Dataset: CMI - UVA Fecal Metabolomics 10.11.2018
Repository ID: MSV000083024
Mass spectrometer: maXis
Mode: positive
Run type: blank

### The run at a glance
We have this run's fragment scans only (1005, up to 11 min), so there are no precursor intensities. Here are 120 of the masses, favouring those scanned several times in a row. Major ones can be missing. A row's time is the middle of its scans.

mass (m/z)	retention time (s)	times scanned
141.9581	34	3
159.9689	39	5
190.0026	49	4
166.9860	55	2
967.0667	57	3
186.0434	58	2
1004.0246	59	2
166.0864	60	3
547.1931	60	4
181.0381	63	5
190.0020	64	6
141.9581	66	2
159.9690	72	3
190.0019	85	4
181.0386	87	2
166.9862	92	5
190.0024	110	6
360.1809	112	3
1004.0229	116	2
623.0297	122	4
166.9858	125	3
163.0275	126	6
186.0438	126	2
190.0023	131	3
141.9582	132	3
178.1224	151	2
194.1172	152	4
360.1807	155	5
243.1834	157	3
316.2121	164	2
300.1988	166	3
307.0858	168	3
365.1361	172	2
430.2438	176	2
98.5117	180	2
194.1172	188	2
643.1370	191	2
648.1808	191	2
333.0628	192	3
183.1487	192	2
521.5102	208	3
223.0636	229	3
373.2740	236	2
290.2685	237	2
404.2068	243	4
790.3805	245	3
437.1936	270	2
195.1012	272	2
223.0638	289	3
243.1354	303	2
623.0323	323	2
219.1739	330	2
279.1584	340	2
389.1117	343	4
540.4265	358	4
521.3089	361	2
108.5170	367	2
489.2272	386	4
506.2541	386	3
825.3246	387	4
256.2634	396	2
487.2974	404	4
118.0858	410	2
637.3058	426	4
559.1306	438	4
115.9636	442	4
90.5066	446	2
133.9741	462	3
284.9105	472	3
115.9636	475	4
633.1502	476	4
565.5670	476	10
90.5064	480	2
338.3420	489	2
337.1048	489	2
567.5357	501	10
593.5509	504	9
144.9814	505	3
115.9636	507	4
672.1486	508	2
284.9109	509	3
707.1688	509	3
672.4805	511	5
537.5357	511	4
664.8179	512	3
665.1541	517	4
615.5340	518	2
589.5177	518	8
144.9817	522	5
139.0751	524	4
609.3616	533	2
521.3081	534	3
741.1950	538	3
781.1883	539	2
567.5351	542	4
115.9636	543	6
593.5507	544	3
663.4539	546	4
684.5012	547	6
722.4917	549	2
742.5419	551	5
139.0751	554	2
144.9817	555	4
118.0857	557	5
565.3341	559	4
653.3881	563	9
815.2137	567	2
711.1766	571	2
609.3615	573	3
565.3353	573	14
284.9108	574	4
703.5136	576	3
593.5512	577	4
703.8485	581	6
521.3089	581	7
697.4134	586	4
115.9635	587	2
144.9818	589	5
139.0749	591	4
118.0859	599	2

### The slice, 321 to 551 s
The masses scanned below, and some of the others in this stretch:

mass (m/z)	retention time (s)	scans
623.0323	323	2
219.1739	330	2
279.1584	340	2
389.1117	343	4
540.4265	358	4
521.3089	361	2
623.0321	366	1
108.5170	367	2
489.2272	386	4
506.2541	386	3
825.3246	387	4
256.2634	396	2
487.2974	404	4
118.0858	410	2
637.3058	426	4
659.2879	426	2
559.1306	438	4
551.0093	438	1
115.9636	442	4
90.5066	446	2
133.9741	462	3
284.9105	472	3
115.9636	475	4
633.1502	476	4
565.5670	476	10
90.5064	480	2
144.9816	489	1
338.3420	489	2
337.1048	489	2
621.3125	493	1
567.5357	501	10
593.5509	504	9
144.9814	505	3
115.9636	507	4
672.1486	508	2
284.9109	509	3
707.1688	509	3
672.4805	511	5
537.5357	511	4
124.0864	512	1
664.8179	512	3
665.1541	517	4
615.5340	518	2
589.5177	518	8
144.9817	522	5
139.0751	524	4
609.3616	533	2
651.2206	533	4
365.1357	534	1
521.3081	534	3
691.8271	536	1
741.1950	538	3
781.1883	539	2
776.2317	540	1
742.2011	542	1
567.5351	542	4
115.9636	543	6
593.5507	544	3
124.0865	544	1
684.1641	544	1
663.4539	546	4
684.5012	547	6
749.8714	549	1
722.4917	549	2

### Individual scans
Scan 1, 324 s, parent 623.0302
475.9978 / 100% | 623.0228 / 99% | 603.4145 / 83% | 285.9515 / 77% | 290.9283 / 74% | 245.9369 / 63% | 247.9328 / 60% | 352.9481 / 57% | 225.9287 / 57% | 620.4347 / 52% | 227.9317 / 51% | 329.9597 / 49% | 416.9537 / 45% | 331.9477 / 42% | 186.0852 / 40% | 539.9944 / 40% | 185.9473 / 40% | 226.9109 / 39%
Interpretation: Unknown.

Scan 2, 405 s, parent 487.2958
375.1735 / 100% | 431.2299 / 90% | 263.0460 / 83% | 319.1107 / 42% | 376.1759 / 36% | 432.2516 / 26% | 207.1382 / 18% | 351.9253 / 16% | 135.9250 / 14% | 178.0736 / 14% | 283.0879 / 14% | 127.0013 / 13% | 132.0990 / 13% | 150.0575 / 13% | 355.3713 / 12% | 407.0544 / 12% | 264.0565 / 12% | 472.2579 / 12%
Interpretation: Composition C29H44O4P+; not identified further. A better scan would help confirm this. Much of the strong signal is not assigned to this ion.

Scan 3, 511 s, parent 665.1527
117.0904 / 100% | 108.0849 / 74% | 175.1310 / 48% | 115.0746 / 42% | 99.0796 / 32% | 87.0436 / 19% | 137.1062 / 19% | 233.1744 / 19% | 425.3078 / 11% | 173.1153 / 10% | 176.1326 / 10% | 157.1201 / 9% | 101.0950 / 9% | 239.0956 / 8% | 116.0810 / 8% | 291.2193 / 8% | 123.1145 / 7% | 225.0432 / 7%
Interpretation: By mass alone: 116.0810 C4H10N3O+, 87.0436 C4H7O2+.

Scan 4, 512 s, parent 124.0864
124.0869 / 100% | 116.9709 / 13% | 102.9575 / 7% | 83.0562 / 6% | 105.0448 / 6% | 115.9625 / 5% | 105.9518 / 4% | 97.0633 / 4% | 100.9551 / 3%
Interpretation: Reads as inorganic or metal-containing ion. Estimated probability 0.80.

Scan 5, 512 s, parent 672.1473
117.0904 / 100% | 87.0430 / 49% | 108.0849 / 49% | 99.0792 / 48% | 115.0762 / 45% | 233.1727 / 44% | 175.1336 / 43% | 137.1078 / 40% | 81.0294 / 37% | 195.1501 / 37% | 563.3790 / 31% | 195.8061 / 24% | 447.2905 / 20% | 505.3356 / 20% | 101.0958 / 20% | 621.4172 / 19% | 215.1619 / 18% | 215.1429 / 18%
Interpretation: By mass alone: 137.1078 C8H13N2+, 115.0762 C6H11O2+, 87.0430 C4H7O2+.

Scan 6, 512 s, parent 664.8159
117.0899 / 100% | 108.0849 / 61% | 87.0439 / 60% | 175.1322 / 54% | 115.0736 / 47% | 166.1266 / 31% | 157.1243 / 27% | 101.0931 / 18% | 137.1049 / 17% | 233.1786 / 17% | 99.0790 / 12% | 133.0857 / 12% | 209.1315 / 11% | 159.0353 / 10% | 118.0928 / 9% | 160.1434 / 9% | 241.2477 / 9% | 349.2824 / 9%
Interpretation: By mass alone: 87.0439 C4H7O2+.

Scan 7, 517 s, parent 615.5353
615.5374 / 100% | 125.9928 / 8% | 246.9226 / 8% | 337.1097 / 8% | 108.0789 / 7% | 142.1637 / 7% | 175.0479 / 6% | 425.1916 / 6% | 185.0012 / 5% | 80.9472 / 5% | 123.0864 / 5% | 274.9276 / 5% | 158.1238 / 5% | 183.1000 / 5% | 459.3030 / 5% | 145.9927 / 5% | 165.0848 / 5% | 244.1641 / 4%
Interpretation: Tentative composition C38H72NaO4+. Another ion of the same compound would help confirm this.

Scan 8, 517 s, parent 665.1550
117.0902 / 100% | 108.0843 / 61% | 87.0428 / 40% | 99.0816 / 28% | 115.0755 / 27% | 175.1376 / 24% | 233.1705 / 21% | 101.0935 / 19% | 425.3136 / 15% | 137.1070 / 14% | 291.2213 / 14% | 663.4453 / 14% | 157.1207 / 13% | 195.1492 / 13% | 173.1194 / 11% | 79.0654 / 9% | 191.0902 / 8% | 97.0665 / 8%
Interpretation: By mass alone: 137.1070 C8H13N2+, 99.0816 C6H11O+.

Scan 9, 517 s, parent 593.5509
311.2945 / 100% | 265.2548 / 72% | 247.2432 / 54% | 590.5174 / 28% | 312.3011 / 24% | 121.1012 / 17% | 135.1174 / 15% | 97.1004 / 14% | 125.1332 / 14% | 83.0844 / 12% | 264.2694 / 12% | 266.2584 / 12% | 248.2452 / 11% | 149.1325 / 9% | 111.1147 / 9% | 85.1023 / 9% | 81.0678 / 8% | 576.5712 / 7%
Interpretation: Assigned product ions: 311.2945 C20H39O2+, 265.2548 C18H33O+. Tentative composition C38H73O4+. Estimated probability 0.74.

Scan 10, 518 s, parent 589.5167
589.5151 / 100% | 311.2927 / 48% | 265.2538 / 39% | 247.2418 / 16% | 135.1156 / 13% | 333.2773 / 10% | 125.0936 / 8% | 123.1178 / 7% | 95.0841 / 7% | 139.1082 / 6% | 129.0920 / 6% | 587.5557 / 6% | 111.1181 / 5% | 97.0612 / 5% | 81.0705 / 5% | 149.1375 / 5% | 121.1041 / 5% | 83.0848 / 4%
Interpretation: C36H70NaO4+; most likely C36H70O4 as [M+Na]+. No structure assigned. Estimated probability 0.71.

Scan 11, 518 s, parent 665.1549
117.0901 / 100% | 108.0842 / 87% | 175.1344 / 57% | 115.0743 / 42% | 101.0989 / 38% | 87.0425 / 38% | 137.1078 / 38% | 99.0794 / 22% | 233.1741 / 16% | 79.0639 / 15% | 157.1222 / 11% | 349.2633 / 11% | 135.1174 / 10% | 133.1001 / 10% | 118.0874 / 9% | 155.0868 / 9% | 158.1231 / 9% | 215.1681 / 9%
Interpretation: By mass alone: 155.0868 C12H11+, 137.1078 C8H13N2+, 135.1174 C10H15+, 118.0874 C5H12NO2+.

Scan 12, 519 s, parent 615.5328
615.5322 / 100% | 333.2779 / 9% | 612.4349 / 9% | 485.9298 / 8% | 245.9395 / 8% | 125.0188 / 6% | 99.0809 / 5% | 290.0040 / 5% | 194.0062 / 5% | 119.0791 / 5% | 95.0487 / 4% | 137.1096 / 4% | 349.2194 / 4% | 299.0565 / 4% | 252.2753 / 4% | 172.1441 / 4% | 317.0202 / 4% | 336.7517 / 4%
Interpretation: Tentative composition C38H72NaO4+. Another ion of the same compound would help confirm this.

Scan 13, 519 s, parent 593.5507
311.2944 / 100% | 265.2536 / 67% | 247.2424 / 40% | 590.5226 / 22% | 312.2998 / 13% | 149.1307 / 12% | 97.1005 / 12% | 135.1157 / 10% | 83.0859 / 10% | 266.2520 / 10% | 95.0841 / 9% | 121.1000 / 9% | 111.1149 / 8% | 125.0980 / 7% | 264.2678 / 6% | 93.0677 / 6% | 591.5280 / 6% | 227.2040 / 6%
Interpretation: Composition C38H73O4+; not identified further. A better scan would help confirm this. Estimated probability 0.92.

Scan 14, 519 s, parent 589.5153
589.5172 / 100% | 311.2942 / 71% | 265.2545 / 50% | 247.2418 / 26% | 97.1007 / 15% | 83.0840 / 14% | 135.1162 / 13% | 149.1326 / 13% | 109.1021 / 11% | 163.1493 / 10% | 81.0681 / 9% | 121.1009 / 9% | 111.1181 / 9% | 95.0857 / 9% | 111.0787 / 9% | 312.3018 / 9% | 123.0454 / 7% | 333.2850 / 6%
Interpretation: Fragments: 311.2942 C20H39O2+, 265.2545 C18H33O+, 149.1326 C11H17+, 135.1162 C10H15+, 109.1021 C8H13+, 97.1007 C7H13+. C36H70NaO4+; most likely C36H70O4 as [M+Na]+. No structure assigned. Estimated probability 0.73.

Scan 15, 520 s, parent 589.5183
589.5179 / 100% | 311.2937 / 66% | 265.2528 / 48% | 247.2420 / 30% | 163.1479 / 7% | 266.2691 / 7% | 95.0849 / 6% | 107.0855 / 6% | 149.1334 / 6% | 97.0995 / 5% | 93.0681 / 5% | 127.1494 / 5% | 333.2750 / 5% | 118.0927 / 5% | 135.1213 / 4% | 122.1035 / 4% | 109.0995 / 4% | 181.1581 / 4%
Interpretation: Fragment formulas: 311.2937 C20H39O2+, 265.2528 C18H33O+. C36H70NaO4+; most likely C36H70O4 as [M+Na]+. No structure assigned. Estimated probability 0.72. Likely class: Fatty Acyls.

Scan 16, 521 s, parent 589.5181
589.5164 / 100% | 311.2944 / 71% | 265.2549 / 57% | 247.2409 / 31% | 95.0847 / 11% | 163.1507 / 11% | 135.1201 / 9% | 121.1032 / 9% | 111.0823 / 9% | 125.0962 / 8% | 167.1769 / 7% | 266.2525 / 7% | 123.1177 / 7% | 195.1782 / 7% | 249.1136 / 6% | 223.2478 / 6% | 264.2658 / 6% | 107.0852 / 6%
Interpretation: C36H70NaO4+; most likely C36H70O4 as [M+Na]+. No structure assigned. Estimated probability 0.72.

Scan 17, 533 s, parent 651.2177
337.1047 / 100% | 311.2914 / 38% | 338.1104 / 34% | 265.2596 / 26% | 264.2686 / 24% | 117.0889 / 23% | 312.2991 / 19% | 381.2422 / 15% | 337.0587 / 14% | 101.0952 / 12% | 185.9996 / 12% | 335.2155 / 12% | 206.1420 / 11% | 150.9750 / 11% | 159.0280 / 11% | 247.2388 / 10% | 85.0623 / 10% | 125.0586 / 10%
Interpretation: Tentative composition C36H36NaO10+. A better scan would help confirm this.

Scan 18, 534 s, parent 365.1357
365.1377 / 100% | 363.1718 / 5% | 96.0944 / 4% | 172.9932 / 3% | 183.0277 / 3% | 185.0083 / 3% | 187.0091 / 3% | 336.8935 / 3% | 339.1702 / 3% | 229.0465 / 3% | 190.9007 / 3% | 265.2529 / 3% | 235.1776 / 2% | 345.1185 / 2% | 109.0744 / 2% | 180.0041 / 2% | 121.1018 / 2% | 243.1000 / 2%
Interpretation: Tentative composition C20H22NaO5+. A better scan would help confirm this.

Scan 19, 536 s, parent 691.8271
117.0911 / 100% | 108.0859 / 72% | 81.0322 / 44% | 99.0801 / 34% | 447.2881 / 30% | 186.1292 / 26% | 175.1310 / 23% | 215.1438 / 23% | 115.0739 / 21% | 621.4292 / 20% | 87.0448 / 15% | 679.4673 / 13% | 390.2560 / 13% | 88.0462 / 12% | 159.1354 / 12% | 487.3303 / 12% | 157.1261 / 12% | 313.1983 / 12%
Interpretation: By mass alone: 87.0448 C4H7O2+.

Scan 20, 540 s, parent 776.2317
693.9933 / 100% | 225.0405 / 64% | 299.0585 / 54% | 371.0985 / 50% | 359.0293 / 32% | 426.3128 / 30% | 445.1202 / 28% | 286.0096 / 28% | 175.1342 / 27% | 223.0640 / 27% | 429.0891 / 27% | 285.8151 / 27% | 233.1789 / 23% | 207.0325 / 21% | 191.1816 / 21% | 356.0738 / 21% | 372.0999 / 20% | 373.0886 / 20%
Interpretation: Reads as siloxane background ion. A better scan would help confirm this. Estimated probability 0.93.

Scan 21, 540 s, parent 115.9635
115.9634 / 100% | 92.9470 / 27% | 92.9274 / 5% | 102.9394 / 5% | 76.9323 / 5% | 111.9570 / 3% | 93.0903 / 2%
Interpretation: Reads as inorganic or metal-containing ion. A better scan would help confirm this. Estimated probability 0.65.

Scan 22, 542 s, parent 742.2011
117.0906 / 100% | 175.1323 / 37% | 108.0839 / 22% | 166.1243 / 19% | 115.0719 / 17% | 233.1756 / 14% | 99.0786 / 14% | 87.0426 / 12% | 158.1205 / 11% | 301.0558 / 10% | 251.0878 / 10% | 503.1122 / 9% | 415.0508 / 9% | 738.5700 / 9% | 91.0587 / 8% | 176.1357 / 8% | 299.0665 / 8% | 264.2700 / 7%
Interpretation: Reads as siloxane background ion. A better scan would help confirm this. Estimated probability 0.93.

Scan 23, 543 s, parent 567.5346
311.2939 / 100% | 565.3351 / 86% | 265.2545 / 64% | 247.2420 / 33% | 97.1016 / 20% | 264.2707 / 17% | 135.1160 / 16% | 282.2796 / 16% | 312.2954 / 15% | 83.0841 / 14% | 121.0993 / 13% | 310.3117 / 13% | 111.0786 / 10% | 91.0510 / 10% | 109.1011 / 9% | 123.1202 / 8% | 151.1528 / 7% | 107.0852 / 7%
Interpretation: By mass alone: 109.1011 C8H13+, 97.1016 C7H13+.

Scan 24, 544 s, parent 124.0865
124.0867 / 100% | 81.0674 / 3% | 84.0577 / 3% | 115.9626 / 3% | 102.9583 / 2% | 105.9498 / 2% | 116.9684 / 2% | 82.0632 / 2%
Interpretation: Tentative composition C6H10N3+. A better scan would help confirm this.

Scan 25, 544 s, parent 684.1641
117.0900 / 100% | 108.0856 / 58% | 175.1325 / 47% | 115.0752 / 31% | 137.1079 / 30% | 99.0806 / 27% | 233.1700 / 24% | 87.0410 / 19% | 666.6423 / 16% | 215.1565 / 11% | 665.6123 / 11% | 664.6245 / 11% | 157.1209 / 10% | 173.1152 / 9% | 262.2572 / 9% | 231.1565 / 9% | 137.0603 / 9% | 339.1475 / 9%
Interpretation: By mass alone: 137.1079 C8H13N2+.

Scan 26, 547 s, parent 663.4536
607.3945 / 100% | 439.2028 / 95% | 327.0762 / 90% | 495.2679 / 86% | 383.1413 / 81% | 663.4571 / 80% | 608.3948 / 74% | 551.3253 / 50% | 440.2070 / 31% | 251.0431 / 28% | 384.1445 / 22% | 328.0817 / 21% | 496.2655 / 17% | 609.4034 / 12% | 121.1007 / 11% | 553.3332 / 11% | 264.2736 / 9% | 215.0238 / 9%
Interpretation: Fragment formulas: 607.3945 C38H56O4P+, 439.2028 C26H32O4P+. Likely Tris(2,4-di-tert-butylphenyl)phosphate, CC(C)(C)c1ccc(OP(=O)(Oc2ccc(C(C)(C)C)cc2C(C)(C)C)Oc2ccc(C(C)(C)C)cc2C(C)(C)C)c(C(C)(C)C)c1 (C42H63O4P, [M+H]+). Estimated probability 0.76.
Structure candidates for C42H63O4P [M+H]+, most likely first:
  Tris(2,4-di-tert-butylphenyl)phosphate, CC(C)(C)c1ccc(OP(=O)(Oc2ccc(C(C)(C)C)cc2C(C)(C)C)Oc2ccc(C(C)(C)C)cc2C(C)(C)C)c(C(C)(C)C)c1 0.76
  not listed 0.24

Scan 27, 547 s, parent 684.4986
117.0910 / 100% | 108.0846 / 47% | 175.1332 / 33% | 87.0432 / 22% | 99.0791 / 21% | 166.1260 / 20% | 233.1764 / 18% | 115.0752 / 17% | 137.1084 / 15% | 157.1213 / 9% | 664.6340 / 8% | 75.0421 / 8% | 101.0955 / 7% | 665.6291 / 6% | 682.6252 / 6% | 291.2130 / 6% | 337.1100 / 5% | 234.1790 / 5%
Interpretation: By mass alone: 137.1084 C8H13N2+, 87.0432 C4H7O2+.

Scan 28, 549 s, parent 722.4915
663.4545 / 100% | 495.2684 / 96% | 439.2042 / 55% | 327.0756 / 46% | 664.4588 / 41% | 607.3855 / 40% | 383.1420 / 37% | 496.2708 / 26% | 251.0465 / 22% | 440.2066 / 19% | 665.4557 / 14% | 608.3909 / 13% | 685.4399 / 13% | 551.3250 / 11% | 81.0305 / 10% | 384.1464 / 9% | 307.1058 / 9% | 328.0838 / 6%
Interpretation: Fragment formulas: 663.4545 C42H64O4P+, 495.2684 C30H40O4P+, 439.2042 C26H32O4P+. Tentative composition C44H69NO5P+. Estimated probability 0.58.

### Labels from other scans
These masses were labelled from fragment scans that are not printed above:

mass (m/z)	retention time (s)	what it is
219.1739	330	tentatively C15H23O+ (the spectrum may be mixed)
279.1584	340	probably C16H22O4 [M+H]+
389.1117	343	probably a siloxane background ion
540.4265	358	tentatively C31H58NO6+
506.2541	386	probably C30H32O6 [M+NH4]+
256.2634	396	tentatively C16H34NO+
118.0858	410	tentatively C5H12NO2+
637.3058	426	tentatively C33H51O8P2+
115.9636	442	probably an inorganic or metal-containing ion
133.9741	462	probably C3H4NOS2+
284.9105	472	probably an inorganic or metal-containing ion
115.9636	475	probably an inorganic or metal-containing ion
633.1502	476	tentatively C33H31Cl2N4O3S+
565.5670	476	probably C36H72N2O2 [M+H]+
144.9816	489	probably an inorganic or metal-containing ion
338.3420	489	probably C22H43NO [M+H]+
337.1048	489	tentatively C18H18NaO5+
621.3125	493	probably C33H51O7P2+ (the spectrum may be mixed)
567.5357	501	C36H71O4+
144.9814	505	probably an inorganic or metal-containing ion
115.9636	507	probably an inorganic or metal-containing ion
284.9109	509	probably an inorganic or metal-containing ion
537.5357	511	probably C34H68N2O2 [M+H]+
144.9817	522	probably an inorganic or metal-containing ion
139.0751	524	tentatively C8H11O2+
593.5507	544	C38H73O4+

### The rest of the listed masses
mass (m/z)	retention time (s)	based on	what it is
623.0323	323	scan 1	not assigned
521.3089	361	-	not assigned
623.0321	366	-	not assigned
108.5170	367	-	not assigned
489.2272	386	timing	probably [M+H]+ of the molecule that gives 506.2541 (C30H32O6)
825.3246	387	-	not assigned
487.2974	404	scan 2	probably C29H44O4P+ (the spectrum may be mixed)
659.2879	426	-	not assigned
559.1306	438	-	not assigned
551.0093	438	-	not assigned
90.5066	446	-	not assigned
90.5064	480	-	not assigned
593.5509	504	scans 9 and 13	tentatively C38H73O4+
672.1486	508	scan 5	not assigned
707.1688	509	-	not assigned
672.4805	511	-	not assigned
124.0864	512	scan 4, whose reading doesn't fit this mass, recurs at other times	not assigned (perhaps background, or a peak's tail)
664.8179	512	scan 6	not assigned
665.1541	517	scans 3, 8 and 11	not assigned
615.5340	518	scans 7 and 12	tentatively C38H72NaO4+
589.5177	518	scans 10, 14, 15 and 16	probably C36H70O4 [M+Na]+
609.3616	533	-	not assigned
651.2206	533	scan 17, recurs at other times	tentatively C36H36NaO10+ (perhaps background, or a peak's tail)
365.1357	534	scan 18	tentatively C20H22NaO5+
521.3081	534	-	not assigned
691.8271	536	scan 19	not assigned
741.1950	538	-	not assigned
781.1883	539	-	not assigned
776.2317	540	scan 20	probably a siloxane background ion
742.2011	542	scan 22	probably a siloxane background ion
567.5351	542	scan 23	not assigned
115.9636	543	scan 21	probably an inorganic or metal-containing ion
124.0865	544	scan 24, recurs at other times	tentatively C6H10N3+ (perhaps background, or a peak's tail)
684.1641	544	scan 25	not assigned
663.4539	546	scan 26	likely Tris(2,4-di-tert-butylphenyl)phosphate, C42H63O4P [M+H]+, usually a lab contaminant
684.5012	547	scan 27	not assigned
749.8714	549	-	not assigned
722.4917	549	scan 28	tentatively C44H69NO5P+

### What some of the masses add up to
- At 386 s, 2 masses probably come from one molecule, C30H32O6: 506.2541 [M+NH4]+ and 489.2272 [M+H]+.